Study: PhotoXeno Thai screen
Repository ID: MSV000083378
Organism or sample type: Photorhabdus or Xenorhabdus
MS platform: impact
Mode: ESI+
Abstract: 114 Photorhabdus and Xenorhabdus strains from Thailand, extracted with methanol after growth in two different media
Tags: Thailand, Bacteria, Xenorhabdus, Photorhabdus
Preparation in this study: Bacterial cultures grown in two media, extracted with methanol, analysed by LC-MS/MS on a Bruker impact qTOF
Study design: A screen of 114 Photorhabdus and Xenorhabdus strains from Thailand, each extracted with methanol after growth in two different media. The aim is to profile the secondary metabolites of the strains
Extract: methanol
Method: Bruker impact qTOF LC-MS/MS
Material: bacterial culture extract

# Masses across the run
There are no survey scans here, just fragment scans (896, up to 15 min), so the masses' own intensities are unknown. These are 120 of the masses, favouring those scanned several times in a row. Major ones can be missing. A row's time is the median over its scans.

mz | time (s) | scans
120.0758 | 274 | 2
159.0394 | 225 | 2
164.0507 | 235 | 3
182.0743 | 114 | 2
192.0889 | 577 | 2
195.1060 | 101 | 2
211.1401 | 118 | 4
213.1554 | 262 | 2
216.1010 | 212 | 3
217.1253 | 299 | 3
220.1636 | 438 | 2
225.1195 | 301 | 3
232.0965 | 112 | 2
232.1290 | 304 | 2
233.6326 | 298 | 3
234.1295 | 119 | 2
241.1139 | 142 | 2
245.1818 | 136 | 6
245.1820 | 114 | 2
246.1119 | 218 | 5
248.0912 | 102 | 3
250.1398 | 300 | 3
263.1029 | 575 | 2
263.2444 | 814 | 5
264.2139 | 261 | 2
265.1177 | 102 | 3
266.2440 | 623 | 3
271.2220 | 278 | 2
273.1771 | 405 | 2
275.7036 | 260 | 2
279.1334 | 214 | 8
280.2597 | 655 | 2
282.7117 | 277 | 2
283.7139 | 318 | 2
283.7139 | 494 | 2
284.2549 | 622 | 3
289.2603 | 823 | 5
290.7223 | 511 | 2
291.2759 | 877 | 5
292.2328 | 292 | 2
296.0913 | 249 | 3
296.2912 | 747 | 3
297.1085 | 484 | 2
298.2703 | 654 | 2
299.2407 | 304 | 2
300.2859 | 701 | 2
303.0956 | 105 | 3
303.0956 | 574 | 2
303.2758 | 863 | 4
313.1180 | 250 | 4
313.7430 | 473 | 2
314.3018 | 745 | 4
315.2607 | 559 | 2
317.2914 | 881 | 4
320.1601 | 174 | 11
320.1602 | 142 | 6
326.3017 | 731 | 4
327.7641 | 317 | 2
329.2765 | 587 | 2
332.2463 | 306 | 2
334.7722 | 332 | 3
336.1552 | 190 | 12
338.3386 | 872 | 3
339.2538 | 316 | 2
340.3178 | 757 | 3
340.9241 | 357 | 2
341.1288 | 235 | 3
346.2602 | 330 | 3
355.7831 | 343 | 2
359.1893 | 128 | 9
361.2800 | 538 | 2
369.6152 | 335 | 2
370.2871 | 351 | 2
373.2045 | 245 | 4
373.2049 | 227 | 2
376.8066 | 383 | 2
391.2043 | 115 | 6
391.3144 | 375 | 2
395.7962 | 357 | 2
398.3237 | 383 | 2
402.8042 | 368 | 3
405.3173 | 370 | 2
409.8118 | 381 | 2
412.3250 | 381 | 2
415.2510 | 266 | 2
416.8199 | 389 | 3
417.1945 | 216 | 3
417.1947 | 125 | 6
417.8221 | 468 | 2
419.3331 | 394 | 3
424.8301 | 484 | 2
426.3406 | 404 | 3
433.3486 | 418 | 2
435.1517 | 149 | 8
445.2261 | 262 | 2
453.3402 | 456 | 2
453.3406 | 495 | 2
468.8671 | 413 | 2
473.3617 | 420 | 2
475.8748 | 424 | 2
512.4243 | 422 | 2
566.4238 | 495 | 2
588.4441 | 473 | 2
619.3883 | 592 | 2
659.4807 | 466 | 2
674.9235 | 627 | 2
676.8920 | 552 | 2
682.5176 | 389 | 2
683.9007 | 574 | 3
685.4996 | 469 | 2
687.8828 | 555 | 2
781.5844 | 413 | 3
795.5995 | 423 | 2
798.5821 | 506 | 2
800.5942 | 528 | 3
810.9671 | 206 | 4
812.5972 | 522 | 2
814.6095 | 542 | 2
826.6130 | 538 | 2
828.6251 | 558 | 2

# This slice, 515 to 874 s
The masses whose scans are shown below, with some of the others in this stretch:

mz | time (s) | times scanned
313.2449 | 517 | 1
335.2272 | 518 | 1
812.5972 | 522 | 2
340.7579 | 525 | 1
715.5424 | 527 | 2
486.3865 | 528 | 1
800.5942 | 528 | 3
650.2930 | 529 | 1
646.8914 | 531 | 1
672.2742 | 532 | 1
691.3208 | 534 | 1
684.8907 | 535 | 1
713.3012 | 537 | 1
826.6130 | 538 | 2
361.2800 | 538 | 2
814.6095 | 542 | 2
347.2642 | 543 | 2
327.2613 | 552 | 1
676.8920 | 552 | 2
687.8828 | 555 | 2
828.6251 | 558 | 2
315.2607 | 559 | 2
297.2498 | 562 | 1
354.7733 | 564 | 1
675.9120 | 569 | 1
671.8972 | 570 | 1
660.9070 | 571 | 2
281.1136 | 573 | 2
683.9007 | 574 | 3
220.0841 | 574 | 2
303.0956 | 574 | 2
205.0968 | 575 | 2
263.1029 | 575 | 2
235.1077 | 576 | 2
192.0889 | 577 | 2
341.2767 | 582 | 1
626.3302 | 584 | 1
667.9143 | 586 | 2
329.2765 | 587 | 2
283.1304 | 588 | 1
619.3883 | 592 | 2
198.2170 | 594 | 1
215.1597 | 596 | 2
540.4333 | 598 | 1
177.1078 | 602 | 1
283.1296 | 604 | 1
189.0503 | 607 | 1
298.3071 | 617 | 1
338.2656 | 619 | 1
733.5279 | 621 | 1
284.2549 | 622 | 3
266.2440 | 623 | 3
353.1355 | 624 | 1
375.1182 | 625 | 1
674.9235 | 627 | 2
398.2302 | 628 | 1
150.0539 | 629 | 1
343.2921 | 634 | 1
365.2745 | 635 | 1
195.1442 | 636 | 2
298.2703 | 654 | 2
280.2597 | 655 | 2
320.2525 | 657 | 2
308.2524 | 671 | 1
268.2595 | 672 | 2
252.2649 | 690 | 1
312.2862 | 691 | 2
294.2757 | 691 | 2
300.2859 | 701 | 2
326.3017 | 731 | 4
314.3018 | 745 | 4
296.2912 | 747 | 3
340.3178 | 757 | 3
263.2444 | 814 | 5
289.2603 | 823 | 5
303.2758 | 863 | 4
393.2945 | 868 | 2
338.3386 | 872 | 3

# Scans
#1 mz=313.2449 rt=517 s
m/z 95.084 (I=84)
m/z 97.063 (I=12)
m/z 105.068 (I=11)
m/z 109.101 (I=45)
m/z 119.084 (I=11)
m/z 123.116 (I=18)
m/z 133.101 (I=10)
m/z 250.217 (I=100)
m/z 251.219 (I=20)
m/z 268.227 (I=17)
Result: Tentative composition C17H33N2O3+.
Peaks: 268.227 C16H30NO2+ (loss of CH3NO); 250.217 C16H28NO+ (loss of CH5NO2); 133.101 C10H13+; 123.116 C9H15+ (loss of C8H18N2O3); 119.084 C9H11+; 109.101 C8H13+; 105.068 C8H9+; 97.063 C6H9O+; 95.084 C7H11+

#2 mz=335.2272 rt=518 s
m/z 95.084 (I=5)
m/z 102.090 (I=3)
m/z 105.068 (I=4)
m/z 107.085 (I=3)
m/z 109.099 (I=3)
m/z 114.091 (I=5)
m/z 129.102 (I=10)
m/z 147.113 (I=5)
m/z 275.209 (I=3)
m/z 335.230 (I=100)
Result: Tentative composition C17H32N2NaO3+. Another ion of the same compound would help confirm this.
Peaks: 335.230 C17H32N2NaO3+ (precursor); 129.102 C6H13N2O+; 114.091 C6H12NO+; 107.085 C8H11+; 102.090 C5H12NO+

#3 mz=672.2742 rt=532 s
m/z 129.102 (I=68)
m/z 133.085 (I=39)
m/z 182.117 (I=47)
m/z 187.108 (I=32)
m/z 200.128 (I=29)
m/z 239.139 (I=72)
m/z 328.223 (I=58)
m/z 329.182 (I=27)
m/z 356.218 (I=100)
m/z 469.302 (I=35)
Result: Tentative composition C39H38N5O6+. Another ion of the same compound would help confirm this.
Peaks: 200.128 C10H18NO3+; 187.108 C8H15N2O3+; 182.117 C10H16NO2+; 129.102 C6H13N2O+

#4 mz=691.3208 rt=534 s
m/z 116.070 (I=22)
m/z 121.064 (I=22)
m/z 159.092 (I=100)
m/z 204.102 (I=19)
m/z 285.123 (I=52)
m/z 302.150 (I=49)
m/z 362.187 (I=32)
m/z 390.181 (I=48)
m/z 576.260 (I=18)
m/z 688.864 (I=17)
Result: Level 3: related to the [M+H]+ ion of xeneprotide A, CC1OC(=O)C2CCCN2C(=O)C(Cc2c[nH]c3ccccc23)NC(=O)C(Cc2c[nH]c3ccccc23)NC(=O)C1NC(=O)Cc1ccccc1, with +H2 (+2.0157 Da). That gives C39H42N6O6 ([M+H]+). Suggests two more hydrogens (a reduced form). Treat the relationship as a lead only.
Peaks: 576.260 C34H34N5O4+ (loss of C5H9NO2); 204.102 C12H14NO2+; 159.092 C10H11N2+; 116.070 C5H10NO2+

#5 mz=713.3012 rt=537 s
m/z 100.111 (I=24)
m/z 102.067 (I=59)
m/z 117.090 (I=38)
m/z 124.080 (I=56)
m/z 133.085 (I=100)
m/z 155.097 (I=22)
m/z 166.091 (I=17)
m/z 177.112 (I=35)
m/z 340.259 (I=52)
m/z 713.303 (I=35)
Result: Comes out with scan 4, and the two masses fit one molecule, C39H42N6O6, as [M+H]+ there and [M+Na]+ here. The ion is then C39H42N6NaO6+.
Peaks: 713.303 C39H42N6NaO6+ (precursor); 117.090 C6H13O2+; 102.067 C3H8N3O+; 100.111 C6H14N+

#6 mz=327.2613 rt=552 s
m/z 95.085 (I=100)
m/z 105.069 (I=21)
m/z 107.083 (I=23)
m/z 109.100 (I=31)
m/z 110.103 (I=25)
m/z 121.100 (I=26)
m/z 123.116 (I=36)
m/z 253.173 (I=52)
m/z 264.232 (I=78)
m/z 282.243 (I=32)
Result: Tentative composition C18H35N2O3+.
Peaks: 282.243 C17H32NO2+ (loss of CH3NO); 264.232 C17H30NO+ (loss of CH5NO2); 123.116 C9H15+; 121.100 C9H13+; 109.100 C8H13+; 107.083 C8H11+; 105.069 C8H9+; 95.085 C7H11+
Chance of each structure: 2,3-dimethyl-2-(4-oxobutan-2-yl)dodecanediamide, CC(CC=O)C(C)(C(N)=O)C(C)CCCCCCCCC(N)=O as [M+H]+ (0.09); CC(C)CCC1(CCN2C(=O)CCC2=O)CCOC(C)(C)C1 as [M+NH4]+ (0.03); not listed (0.88)

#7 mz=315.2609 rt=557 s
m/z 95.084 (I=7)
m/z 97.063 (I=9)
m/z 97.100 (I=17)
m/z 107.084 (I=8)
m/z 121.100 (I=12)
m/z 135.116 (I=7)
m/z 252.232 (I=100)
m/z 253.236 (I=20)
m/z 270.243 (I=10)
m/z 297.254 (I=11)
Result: Likely formula C17H34N2O3 ([M+H]+, ion C17H35N2O3+).
Peaks: 297.254 C17H33N2O2+ (loss of H2O); 270.243 C16H32NO2+ (loss of CH3NO); 252.232 C16H30NO+ (loss of CH5NO2); 135.116 C10H15+; 121.100 C9H13+; 107.084 C8H11+; 97.100 C7H13+; 97.063 C6H9O+; 95.084 C7H11+

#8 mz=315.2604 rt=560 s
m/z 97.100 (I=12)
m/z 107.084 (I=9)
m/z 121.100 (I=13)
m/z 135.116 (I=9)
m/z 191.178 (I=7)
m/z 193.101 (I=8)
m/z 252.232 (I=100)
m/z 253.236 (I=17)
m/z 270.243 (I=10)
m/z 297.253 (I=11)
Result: Likely formula C17H34N2O3 ([M+H]+, ion C17H35N2O3+).
Peaks: 297.253 C17H33N2O2+ (loss of H2O); 270.243 C16H32NO2+ (loss of CH3NO); 252.232 C16H30NO+ (loss of CH5NO2); 191.178 C14H23+; 135.116 C10H15+; 121.100 C9H13+; 107.084 C8H11+; 97.100 C7H13+

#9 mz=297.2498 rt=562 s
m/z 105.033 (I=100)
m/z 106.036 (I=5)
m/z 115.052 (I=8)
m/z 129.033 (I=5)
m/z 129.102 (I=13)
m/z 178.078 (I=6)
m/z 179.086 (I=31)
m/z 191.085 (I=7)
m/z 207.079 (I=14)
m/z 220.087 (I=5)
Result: Tentative composition C17H33N2O2+. Another ion of the same compound would help confirm this.
Peaks: 129.102 C6H13N2O+ (loss of C11H20O); 115.052 C9H7+; 105.033 C7H5O+

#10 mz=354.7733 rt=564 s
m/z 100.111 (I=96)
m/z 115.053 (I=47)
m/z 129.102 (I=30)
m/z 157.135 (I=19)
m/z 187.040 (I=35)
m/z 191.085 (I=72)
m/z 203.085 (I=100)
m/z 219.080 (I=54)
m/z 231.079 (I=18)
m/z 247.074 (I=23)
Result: By mass alone: 100.111 C6H14N+.

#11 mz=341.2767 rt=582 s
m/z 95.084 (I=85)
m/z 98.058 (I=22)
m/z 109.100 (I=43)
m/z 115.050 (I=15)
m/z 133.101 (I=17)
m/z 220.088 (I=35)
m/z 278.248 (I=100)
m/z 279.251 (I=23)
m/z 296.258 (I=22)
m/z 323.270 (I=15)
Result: Likely formula C19H36N2O3 ([M+H]+, ion C19H37N2O3+).
Peaks: 323.270 C19H35N2O2+ (loss of H2O); 296.258 C18H34NO2+ (loss of CH3NO); 278.248 C18H32NO+ (loss of CH5NO2); 133.101 C10H13+; 115.050 C4H7N2O2+; 109.100 C8H13+; 98.058 C5H8NO+; 95.084 C7H11+

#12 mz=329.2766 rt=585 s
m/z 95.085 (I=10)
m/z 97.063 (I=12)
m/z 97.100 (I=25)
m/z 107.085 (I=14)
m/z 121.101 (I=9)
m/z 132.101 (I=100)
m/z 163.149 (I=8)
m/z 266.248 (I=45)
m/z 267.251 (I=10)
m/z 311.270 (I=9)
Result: Likely formula C18H36N2O3 ([M+H]+, ion C18H37N2O3+).
Peaks: 311.270 C18H35N2O2+ (loss of H2O); 266.248 C17H32NO+ (loss of CH5NO2); 163.149 C12H19+; 132.101 C6H14NO2+ (loss of C12H23NO); 121.101 C9H13+; 107.085 C8H11+; 97.100 C7H13+; 97.063 C6H9O+; 95.085 C7H11+

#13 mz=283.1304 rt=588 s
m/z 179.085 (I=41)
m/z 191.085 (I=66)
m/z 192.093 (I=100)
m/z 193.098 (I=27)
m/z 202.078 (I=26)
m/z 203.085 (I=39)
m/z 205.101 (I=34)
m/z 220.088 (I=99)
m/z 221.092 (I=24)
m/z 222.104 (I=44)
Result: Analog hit: xenofuranone | COC1=C(c2ccccc2)C(Cc2ccccc2)OC1=O | [M+H]+ | delta +2.0157 | +H2. Likely C18H18O3, observed as [M+H]+. Reads as two more hydrogens (a reduced form). Treat the relationship as a lead only.
Peaks: 205.101 C16H13+ (loss of C2H6O3); 203.085 C16H11+; 191.085 C15H11+ (loss of C3H8O3); 179.085 C14H11+ (loss of C4H8O3)

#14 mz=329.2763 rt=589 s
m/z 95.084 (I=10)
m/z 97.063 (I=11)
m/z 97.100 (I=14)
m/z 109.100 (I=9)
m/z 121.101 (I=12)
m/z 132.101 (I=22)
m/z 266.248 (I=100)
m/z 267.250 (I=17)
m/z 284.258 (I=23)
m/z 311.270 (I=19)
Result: Likely formula C18H36N2O3 ([M+H]+, ion C18H37N2O3+).
Peaks: 311.270 C18H35N2O2+ (loss of H2O); 284.258 C17H34NO2+ (loss of CH3NO); 266.248 C17H32NO+ (loss of CH5NO2); 132.101 C6H14NO2+ (loss of C12H23NO); 121.101 C9H13+; 109.100 C8H13+; 97.100 C7H13+; 97.063 C6H9O+; 95.084 C7H11+

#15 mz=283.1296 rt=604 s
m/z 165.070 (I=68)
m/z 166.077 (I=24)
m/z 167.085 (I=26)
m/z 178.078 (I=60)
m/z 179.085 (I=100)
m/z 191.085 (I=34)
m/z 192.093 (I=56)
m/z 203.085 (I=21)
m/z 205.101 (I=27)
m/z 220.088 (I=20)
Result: Likely formula C18H18O3 ([M+H]+, ion C18H19O3+).
Peaks: 205.101 C16H13+ (loss of C2H6O3); 203.085 C16H11+; 191.085 C15H11+ (loss of C3H8O3); 179.085 C14H11+ (loss of C4H8O3); 167.085 C13H11+ (loss of C5H8O3); 165.070 C13H9+ (loss of C5H10O3)

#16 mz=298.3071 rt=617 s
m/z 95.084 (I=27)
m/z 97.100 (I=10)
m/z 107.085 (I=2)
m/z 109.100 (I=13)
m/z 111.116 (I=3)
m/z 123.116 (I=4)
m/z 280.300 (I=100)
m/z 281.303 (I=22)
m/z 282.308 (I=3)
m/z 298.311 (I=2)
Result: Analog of 1-desoxymethylsphinganine (m17:0) (CCCCCCCCCCCCCCCC(O)CN); mass difference +26.0157, +C2H2. So [M+H]+ of C19H39NO. Likely change: C2H2 more (two carbons and a double bond).
Peaks: 298.311 C19H40NO+ (precursor); 280.300 C19H38N+ (loss of H2O); 123.116 C9H15+; 111.116 C8H15+ (loss of C11H25NO); 109.100 C8H13+; 97.100 C7H13+; 95.084 C7H11+

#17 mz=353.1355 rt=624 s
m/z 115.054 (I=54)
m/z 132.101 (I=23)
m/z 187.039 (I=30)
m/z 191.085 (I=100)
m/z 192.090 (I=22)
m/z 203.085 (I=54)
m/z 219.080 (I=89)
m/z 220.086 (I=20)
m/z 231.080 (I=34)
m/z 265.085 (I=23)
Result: Likely formula C21H20O5 ([M+H]+, ion C21H21O5+).
Peaks: 265.085 C17H13O3+ (loss of C4H8O2); 231.080 C17H11O+ (loss of C4H10O4); 219.080 C16H11O+ (loss of C5H10O4); 203.085 C16H11+ (loss of C5H10O5); 191.085 C15H11+ (loss of C6H10O5); 187.039 C11H7O3+ (loss of C10H14O2); 115.054 C9H7+

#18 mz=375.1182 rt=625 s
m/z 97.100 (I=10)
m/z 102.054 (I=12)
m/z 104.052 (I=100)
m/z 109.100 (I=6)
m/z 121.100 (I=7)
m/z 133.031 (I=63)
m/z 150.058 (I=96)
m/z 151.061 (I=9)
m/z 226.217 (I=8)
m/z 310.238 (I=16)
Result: Elutes with scan 17, and the two masses fit one molecule, C21H20O5, as [M+H]+ there and [M+Na]+ here. So this ion is probably C21H20NaO5+.

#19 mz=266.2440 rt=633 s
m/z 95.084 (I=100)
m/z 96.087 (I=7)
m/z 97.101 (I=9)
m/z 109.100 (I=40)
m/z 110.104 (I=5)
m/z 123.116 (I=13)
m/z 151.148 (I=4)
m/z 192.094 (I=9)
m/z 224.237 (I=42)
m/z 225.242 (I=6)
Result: Composition C17H32NO+; not identified further.
Peaks: 224.237 C15H30N+ (loss of C2H2O); 151.148 C11H19+ (loss of C6H13NO); 123.116 C9H15+ (loss of C8H17NO); 109.100 C8H13+ (loss of C9H19NO); 97.101 C7H13+ (loss of C10H19NO); 95.084 C7H11+ (loss of C10H21NO)

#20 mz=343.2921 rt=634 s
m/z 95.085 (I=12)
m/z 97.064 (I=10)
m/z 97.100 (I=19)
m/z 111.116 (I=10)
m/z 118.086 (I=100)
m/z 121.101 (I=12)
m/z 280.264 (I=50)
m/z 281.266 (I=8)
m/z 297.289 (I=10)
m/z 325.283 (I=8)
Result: Composition C19H39N2O3+; not identified further.
Peaks: 325.283 C19H37N2O2+ (loss of H2O); 297.289 C18H37N2O+ (loss of CH2O2); 280.264 C18H34NO+ (loss of CH5NO2); 121.101 C9H13+; 118.086 C5H12NO2+; 111.116 C8H15+; 97.100 C7H13+; 97.064 C6H9O+; 95.085 C7H11+

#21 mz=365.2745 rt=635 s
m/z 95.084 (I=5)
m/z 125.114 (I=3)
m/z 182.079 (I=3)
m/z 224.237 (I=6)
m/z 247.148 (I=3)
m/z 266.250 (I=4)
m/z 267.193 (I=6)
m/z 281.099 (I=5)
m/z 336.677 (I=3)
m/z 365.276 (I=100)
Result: Composition C19H38N2NaO3+; not identified further. Another ion of the same compound would help confirm this.

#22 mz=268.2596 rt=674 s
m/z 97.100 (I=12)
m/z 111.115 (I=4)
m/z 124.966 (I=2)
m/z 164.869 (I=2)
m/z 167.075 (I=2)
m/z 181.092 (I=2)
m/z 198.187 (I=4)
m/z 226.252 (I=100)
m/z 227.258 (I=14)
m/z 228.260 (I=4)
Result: Composition C17H34NO+; not identified further.
Peaks: 226.252 C15H32N+ (loss of C2H2O); 111.115 C8H15+ (loss of C9H19NO); 97.100 C7H13+ (loss of C10H21NO)
Chance of each structure for C17H33NO [M+H]+: CCCCC=CCCCCCCCCCNC(C)=O (in silico) (0.10); not listed (0.90)

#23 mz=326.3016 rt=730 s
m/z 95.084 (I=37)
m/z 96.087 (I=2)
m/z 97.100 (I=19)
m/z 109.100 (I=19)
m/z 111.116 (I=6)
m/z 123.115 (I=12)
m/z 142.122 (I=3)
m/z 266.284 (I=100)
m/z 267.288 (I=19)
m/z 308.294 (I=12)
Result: Tentative composition C20H40NO2+.
Peaks: 308.294 C20H38NO+ (loss of H2O); 266.284 C18H36N+ (loss of C2H4O2); 123.115 C9H15+; 111.116 C8H15+; 109.100 C8H13+; 97.100 C7H13+; 95.084 C7H11+

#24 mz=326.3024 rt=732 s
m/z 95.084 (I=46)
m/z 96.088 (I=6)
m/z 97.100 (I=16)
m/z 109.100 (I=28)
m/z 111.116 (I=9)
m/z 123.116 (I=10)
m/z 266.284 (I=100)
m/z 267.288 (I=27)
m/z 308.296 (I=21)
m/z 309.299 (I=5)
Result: Tentative composition C20H40NO2+.
Peaks: 308.296 C20H38NO+ (loss of H2O); 266.284 C18H36N+ (loss of C2H4O2); 123.116 C9H15+; 111.116 C8H15+; 109.100 C8H13+; 97.100 C7H13+; 95.084 C7H11+

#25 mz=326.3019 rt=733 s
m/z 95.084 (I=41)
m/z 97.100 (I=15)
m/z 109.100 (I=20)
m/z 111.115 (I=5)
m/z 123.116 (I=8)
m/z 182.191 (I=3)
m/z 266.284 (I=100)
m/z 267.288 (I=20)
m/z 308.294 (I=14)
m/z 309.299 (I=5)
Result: Tentative composition C20H40NO2+.
Peaks: 308.294 C20H38NO+ (loss of H2O); 266.284 C18H36N+ (loss of C2H4O2); 123.116 C9H15+; 111.115 C8H15+; 109.100 C8H13+; 97.100 C7H13+; 95.084 C7H11+

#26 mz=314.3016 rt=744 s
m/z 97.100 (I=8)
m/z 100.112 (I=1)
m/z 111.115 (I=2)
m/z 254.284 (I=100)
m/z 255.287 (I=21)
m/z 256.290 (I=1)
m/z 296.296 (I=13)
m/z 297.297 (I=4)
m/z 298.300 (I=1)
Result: Likely formula C19H39NO2 ([M+H]+, ion C19H40NO2+). Likely class: Carboxylic acids and derivatives.
Peaks: 296.296 C19H38NO+ (loss of H2O); 254.284 C17H36N+ (loss of C2H4O2); 97.100 C7H13+
Chance of each structure for C19H39NO2 [M+H]+: CCCCCCCCCCCCCCC(O)C(C)NC(C)=O (in silico) (0.10); not listed (0.90)

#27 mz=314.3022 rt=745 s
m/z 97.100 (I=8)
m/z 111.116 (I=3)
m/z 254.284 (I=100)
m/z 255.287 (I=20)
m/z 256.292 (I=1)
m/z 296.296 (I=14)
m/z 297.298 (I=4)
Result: Likely formula C19H39NO2 ([M+H]+, ion C19H40NO2+). Likely class: Carboxylic acids and derivatives.
Peaks: 296.296 C19H38NO+ (loss of H2O); 254.284 C17H36N+ (loss of C2H4O2); 97.100 C7H13+
Chance of each structure for C19H39NO2 [M+H]+: CCCCCCCCCCCCCCC(O)C(C)NC(C)=O (in silico) (0.10); not listed (0.90)

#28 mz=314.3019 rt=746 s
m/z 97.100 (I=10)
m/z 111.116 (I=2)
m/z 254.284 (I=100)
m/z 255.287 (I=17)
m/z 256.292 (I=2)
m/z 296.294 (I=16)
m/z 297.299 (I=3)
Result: Likely formula C19H39NO2 ([M+H]+, ion C19H40NO2+). Likely class: Carboxylic acids and derivatives.
Peaks: 296.294 C19H38NO+ (loss of H2O); 254.284 C17H36N+ (loss of C2H4O2); 97.100 C7H13+
Chance of each structure for C19H39NO2 [M+H]+: CCCCCCCCCCCCCCC(O)C(C)NC(C)=O (in silico) (0.10); not listed (0.90)

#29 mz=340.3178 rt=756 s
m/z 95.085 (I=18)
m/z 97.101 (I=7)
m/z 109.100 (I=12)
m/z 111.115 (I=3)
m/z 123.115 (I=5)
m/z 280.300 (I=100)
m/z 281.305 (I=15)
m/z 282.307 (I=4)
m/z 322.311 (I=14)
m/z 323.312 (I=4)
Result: Likely formula C21H41NO2 ([M+H]+, ion C21H42NO2+).
Peaks: 322.311 C21H40NO+ (loss of H2O); 280.300 C19H38N+ (loss of C2H4O2); 123.115 C9H15+; 109.100 C8H13+; 97.101 C7H13+; 95.085 C7H11+

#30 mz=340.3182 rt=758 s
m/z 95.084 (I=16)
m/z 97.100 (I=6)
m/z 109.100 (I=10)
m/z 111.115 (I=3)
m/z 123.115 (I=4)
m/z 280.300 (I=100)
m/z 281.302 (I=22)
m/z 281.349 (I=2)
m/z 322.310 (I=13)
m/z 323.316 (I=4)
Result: Likely formula C21H41NO2 ([M+H]+, ion C21H42NO2+).
Peaks: 322.310 C21H40NO+ (loss of H2O); 280.300 C19H38N+ (loss of C2H4O2); 123.115 C9H15+; 109.100 C8H13+; 97.100 C7H13+; 95.084 C7H11+

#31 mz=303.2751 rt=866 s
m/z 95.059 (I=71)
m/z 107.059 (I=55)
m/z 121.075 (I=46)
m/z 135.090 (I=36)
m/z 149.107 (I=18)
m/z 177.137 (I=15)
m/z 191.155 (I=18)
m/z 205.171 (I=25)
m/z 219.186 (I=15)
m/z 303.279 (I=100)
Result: Ranked ion formulas (unconfirmed): C20H35N2+ 0.16.

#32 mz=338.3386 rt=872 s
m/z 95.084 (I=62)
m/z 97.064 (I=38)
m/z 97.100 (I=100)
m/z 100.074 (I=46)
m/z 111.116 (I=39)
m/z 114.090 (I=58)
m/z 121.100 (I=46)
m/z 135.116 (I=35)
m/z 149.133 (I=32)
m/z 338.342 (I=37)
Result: Tentative: FA 22:1 amide (C22H43NO, [M+H]+). The chain is known only by its carbons and double bonds. (fatty acid amide).
Peaks: 338.342 C22H44NO+ (precursor); 149.133 C11H17+; 135.116 C10H15+; 121.100 C9H13+; 114.090 C6H12NO+; 111.116 C8H15+; 100.074 C5H10NO+; 97.100 C7H13+; 95.084 C7H11+

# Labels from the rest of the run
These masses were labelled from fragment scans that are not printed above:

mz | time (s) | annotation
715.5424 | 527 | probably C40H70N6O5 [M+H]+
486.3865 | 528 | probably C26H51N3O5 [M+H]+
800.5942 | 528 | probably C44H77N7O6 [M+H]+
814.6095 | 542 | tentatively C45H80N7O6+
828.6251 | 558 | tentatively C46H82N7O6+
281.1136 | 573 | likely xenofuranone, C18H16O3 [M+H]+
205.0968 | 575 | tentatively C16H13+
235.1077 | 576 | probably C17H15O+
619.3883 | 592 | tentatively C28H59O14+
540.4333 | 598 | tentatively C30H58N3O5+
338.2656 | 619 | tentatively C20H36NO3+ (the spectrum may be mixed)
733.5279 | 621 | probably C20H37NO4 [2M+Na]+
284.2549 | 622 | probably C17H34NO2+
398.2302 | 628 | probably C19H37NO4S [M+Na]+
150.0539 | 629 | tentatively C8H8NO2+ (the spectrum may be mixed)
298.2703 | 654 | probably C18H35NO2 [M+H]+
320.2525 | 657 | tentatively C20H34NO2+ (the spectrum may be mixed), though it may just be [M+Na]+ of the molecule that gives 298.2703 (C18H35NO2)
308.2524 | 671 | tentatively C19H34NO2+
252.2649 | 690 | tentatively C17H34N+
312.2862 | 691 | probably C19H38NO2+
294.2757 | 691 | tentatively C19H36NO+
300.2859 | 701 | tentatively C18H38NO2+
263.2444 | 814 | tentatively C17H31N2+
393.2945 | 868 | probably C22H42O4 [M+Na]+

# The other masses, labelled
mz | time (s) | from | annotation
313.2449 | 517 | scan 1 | tentatively C17H33N2O3+
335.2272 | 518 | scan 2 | tentatively C17H32N2NaO3+
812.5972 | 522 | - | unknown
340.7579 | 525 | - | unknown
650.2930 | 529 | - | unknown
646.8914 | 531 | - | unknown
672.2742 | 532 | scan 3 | tentatively C39H38N5O6+
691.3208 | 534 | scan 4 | probably C39H42N6O6 [M+H]+
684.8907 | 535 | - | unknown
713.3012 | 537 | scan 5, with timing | probably [M+Na]+ of the molecule that gives 691.3208 (C39H42N6O6)
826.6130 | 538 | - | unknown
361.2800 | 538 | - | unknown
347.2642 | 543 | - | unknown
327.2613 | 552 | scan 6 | tentatively C18H35N2O3+
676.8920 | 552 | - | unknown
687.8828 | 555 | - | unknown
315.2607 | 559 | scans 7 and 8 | probably C17H34N2O3 [M+H]+
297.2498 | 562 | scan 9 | tentatively C17H33N2O2+
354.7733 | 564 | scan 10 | unknown
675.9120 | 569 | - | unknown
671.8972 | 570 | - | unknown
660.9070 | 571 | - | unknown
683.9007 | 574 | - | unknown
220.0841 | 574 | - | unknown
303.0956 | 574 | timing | probably [M+Na]+ of the molecule that gives 281.1136 (likely xenofuranone)
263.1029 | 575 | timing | probably [M+H-H2O]+ of the molecule that gives 281.1136 (likely xenofuranone)
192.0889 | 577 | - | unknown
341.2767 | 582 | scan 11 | probably C19H36N2O3 [M+H]+
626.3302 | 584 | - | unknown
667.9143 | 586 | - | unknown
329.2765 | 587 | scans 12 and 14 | probably C18H36N2O3 [M+H]+
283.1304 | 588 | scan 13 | probably C18H18O3 [M+H]+
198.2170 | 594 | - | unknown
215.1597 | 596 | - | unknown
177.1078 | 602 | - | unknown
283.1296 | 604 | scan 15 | probably C18H18O3 [M+H]+
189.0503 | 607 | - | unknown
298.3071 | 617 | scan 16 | probably C19H39NO [M+H]+
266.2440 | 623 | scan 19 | C17H32NO+
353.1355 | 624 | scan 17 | probably C21H20O5 [M+H]+
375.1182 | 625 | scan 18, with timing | probably [M+Na]+ of the molecule that gives 353.1355 (C21H20O5)
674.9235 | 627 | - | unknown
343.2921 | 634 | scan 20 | C19H39N2O3+
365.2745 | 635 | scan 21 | probably C19H38N2NaO3+
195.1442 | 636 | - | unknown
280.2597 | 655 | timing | probably [M+H-H2O]+ of the molecule that gives 298.2703 (C18H35NO2)
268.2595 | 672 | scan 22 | C17H34NO+
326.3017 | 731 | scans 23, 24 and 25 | tentatively C20H40NO2+
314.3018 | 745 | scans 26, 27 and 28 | probably C19H39NO2 [M+H]+
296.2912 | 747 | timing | probably [M+H-H2O]+ of the molecule that gives 314.3018 (C19H39NO2)
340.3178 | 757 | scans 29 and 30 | probably C21H41NO2 [M+H]+
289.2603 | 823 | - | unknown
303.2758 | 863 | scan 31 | unknown
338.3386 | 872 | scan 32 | tentatively FA 22:1 amide or an isomer, C22H43NO [M+H]+, usually a lab contaminant

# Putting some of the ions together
- At 534 s, 2 masses probably come from one molecule, C39H42N6O6: 691.3208 [M+H]+ and 713.3012 [M+Na]+.
- At 573 s, 3 masses probably come from one molecule, likely xenofuranone (C18H16O3): 281.1136 [M+H]+, 303.0956 [M+Na]+ and 263.1029 [M+H-H2O]+.
- At 624 s, 2 masses probably come from one molecule, C21H20O5: 353.1355 [M+H]+ and 375.1182 [M+Na]+.
- At 654 s, 2 masses probably come from one molecule, C18H35NO2: 298.2703 [M+H]+ and 280.2597 [M+H-H2O]+.
- At 745 s, 2 masses probably come from one molecule, C19H39NO2: 314.3018 [M+H]+ and 296.2912 [M+H-H2O]+.